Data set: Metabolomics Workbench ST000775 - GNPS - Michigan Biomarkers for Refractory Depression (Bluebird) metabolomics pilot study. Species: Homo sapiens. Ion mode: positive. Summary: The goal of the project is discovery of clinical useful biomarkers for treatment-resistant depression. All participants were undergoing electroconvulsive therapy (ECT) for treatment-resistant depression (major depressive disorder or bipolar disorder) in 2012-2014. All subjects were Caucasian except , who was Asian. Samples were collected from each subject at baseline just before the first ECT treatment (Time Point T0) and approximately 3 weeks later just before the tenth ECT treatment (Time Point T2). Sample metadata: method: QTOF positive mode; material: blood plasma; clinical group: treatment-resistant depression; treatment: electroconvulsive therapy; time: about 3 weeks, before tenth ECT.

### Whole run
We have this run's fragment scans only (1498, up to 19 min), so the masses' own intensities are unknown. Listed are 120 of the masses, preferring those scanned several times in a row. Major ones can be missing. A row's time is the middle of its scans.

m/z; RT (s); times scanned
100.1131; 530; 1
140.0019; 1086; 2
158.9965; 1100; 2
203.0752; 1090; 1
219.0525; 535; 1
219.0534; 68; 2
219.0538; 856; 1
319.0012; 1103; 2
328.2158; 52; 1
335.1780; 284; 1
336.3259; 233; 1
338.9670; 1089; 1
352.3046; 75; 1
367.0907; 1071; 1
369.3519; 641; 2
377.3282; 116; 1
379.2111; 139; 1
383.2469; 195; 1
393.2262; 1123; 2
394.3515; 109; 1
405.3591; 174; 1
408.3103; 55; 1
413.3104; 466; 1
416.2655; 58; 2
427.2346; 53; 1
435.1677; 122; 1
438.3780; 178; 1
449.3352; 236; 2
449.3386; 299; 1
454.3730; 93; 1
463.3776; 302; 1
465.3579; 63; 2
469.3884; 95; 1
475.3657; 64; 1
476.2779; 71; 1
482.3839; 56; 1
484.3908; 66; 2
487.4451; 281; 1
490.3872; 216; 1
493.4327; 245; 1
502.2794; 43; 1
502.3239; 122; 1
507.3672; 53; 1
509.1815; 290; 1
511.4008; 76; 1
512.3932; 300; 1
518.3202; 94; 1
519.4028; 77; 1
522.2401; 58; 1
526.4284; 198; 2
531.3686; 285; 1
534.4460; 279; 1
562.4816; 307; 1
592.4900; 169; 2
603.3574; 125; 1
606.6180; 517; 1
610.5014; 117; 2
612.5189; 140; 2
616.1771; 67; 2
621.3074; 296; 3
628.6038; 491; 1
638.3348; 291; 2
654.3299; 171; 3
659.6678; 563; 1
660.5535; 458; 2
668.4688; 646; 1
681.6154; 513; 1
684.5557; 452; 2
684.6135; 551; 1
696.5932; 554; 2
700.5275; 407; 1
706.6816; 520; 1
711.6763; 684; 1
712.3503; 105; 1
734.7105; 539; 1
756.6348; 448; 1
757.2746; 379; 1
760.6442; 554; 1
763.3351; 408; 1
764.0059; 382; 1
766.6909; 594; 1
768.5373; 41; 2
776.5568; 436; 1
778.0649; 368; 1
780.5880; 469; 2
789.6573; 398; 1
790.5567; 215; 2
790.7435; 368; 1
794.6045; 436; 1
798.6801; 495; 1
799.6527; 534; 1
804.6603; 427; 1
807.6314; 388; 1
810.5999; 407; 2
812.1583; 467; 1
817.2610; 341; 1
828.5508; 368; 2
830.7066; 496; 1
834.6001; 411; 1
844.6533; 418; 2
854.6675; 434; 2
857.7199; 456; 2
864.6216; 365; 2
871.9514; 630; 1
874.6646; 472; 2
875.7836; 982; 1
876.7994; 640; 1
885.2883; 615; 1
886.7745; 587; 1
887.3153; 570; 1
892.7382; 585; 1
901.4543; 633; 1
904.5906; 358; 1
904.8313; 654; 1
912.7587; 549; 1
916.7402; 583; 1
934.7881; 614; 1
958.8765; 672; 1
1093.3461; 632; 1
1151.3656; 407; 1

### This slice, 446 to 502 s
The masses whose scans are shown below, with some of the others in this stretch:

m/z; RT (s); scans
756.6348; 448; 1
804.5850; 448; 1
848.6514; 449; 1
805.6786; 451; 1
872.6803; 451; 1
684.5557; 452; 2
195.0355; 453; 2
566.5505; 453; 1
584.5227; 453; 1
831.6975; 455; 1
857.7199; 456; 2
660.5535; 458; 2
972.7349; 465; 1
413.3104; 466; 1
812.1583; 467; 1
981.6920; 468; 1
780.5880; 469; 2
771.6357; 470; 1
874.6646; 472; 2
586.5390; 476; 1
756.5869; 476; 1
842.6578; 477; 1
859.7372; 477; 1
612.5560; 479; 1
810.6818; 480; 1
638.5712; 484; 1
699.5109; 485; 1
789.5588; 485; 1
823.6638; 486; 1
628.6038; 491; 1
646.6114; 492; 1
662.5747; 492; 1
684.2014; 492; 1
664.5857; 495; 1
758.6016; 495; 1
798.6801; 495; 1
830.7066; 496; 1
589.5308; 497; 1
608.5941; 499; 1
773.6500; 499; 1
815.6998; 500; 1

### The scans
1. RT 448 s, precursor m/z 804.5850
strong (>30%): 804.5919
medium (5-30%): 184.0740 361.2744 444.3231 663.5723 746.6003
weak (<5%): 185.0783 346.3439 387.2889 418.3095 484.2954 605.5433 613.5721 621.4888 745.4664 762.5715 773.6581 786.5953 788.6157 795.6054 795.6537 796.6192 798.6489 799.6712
Best ion formula, uncertain: C47H83NO7P+.
Peaks:
m/z 804.5919 C47H83NO7P+ precursor
m/z 746.6003 C46H83O5P+•
m/z 663.5723 C45H75O3+
m/z 444.3231 C24H47NO4P+
m/z 387.2889 C25H39O3+
m/z 361.2744 C23H37O3+
m/z 184.0740 C5H15NO4P+

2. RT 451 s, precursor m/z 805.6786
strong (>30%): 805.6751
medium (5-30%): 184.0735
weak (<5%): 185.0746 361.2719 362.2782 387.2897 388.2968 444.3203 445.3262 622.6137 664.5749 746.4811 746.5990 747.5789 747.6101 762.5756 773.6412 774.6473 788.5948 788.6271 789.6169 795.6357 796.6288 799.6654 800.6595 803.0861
Best ion formula, uncertain: C45H94N2O7P+.
Peaks:
m/z 805.6751 C45H94N2O7P+ precursor
m/z 184.0735 C5H15NO4P+

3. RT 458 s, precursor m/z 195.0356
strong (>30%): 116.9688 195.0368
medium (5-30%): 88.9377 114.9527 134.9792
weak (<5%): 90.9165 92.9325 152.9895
Likely inorganic or metal-containing ion.

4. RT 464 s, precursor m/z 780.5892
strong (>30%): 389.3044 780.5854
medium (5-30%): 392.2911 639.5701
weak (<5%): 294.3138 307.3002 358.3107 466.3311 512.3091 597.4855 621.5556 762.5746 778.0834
A weak lead: PE O-40:5, C45H82NO7P, [M+H]+.
Peaks:
m/z 780.5854 C45H83NO7P+ precursor
m/z 639.5701 C43H75O3+
m/z 392.2911 C20H43NO4P+
m/z 389.3044 C25H41O3+

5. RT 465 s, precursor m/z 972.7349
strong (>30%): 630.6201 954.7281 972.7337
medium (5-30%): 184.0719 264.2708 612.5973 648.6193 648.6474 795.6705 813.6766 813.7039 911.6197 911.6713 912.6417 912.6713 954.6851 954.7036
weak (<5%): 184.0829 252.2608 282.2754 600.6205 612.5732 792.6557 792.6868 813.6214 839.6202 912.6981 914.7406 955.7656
C54H102NO13+; most likely C54H101NO13 as [M+H]+. No structure assigned.
Peaks:
m/z 972.7337 C54H102NO13+ precursor
m/z 954.7281 C54H100NO12+
m/z 954.7036 C54H98O13+•
m/z 839.6202 C48H87O11+
m/z 795.6705 C48H91O8+
m/z 792.6868 C52H90NO4+
m/z 630.6201 C42H80NO2+
m/z 612.5973 C38H78NO4+
m/z 264.2708 C18H34N+

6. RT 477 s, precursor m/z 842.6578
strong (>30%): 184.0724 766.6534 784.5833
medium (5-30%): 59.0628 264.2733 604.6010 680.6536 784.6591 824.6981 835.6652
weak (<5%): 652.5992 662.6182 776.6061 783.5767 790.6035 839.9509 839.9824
Level 3: PC 40:2 | C48H92NO8P | [M+H]+.
Peaks:
m/z 784.6591 C46H91NO6P+
m/z 784.5833 C44H83NO8P+
m/z 680.6536 C43H86NO4+
m/z 604.6010 C40H78NO2+
m/z 184.0724 C5H15NO4P+

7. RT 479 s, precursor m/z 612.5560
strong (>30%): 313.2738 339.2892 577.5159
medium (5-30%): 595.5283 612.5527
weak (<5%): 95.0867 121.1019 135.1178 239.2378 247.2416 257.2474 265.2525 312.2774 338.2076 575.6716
[M+NH4]+ of DG 16:0_18:1, C37H70O5 (rule-based lipid annotation).
Peaks:
m/z 612.5527 C37H74NO5+ precursor
m/z 595.5283 C37H71O5+
m/z 577.5159 C37H69O4+
m/z 339.2892 C21H39O3+
m/z 313.2738 C19H37O3+

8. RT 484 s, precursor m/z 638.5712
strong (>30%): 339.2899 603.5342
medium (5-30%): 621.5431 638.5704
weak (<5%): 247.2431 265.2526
Lipid: DG 18:1_18:1 (C39H72O5, [M+NH4]+).
Peaks:
m/z 638.5704 C39H76NO5+ precursor
m/z 621.5431 C39H73O5+
m/z 603.5342 C39H71O4+
m/z 339.2899 C21H39O3+

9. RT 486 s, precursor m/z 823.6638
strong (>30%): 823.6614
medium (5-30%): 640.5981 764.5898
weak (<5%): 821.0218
Lipid SM 41:1;O2 (C46H93N2O6P, [M+Na]+); chains and positions are not fixed.
Peaks:
m/z 823.6614 C46H93N2NaO6P+ precursor
m/z 764.5898 C43H84NNaO6P+

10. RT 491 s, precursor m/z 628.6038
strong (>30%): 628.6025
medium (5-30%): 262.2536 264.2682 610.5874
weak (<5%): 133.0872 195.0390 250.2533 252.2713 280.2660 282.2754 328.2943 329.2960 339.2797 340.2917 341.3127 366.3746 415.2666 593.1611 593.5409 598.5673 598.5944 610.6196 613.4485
Best ion formula, uncertain: C42H78NO2+. Another ion of the same compound would help confirm this.
Peaks:
m/z 628.6025 C42H78NO2+ precursor
m/z 598.5944 C41H76NO+
m/z 280.2660 C18H34NO+
m/z 264.2682 C18H34N+
m/z 262.2536 C18H32N+
m/z 250.2533 C17H32N+

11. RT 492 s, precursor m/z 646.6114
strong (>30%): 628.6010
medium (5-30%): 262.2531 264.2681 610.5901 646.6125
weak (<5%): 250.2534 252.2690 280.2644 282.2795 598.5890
Ion formula C42H80NO3+; adduct and structure open. Class: Sphingolipids.
Peaks:
m/z 646.6125 C42H80NO3+ precursor
m/z 628.6010 C42H78NO2+
m/z 610.5901 C42H76NO+
m/z 264.2681 C18H34N+
m/z 262.2531 C18H32N+

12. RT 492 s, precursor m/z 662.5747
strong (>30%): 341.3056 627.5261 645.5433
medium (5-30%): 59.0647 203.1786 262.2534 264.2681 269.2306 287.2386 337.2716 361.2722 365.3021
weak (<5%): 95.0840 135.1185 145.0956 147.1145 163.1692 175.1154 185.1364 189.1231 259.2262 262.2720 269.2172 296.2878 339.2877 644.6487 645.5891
Best ion formula, uncertain: C41H76NO5+.
Peaks:
m/z 645.5433 C41H73O5+
m/z 361.2722 C23H37O3+
m/z 341.3056 C21H41O3+
m/z 287.2386 C20H31O+
m/z 264.2681 C18H34N+
m/z 262.2534 C18H32N+
m/z 203.1786 C15H23+

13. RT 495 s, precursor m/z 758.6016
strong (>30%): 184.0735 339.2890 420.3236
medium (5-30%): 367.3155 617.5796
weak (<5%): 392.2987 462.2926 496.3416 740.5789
Ion formula C43H85NO7P+; adduct and structure open.
Peaks:
m/z 420.3236 C22H47NO4P+
m/z 339.2890 C21H39O3+
m/z 184.0735 C5H15NO4P+

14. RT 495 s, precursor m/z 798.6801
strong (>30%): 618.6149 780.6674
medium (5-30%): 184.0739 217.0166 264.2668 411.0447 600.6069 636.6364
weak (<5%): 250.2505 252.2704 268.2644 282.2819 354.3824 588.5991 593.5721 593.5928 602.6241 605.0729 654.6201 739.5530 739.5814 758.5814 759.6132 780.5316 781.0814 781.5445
C47H92NO8+; most likely C47H91NO8 as [M+H]+. No structure assigned.
Peaks:
m/z 780.6674 C47H90NO7+
m/z 618.6149 C41H80NO2+
m/z 600.6069 C41H78NO+

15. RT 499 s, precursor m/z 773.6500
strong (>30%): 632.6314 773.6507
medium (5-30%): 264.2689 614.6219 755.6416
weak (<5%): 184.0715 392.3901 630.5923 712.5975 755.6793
Ion formula C44H90N2O6P+; adduct and structure open.
Peaks:
m/z 773.6507 C44H90N2O6P+ precursor
m/z 755.6416 C44H88N2O5P+
m/z 712.5975 C42H83NO5P+
m/z 632.6314 C42H82NO2+
m/z 614.6219 C42H80NO+
m/z 392.3901 C26H50NO+
m/z 264.2689 C18H34N+

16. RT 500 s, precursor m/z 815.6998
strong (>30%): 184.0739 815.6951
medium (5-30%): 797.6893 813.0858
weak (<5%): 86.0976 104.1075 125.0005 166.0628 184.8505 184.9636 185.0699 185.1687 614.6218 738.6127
Lipid: SM 42:1;O2 (C47H95N2O6P, [M+H]+).
Peaks:
m/z 815.6951 C47H96N2O6P+ precursor
m/z 797.6893 C47H94N2O5P+
m/z 184.0739 C5H15NO4P+
m/z 125.0005 C2H6O4P+

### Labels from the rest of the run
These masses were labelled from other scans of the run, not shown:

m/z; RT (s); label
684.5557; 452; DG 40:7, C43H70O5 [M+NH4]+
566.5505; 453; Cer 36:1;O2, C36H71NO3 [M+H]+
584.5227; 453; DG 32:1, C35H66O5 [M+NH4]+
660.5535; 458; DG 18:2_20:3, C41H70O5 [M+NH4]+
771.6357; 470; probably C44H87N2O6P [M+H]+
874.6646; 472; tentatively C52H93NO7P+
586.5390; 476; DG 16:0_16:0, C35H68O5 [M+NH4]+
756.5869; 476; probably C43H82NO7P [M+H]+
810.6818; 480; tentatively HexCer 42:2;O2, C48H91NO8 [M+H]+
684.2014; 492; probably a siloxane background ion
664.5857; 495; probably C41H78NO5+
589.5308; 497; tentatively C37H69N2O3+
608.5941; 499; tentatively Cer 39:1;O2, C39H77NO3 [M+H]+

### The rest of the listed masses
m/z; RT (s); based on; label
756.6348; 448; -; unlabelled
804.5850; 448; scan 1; tentatively C47H83NO7P+
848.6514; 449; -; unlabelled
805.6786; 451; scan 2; tentatively C45H94N2O7P+
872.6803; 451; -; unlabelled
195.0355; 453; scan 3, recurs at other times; probably an inorganic or metal-containing ion (perhaps background, or a peak's tail)
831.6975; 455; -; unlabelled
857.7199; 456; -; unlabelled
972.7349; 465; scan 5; probably C54H101NO13 [M+H]+
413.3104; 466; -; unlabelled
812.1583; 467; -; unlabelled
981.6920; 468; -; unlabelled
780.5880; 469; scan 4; tentatively PE O-40:5, C45H82NO7P [M+H]+
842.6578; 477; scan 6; PC 40:2, C48H92NO8P [M+H]+
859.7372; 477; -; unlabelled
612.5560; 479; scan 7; DG 16:0_18:1, C37H70O5 [M+NH4]+
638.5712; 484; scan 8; DG 18:1_18:1, C39H72O5 [M+NH4]+
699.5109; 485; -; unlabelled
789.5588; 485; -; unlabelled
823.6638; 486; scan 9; SM 41:1;O2, C46H93N2O6P [M+Na]+
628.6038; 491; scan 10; tentatively C42H78NO2+
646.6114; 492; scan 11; C42H80NO3+
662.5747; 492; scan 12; tentatively C41H76NO5+
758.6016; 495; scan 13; C43H85NO7P+
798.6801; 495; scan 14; probably C47H91NO8 [M+H]+
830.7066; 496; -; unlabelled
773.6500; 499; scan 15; C44H90N2O6P+
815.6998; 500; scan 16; SM 42:1;O2, C47H95N2O6P [M+H]+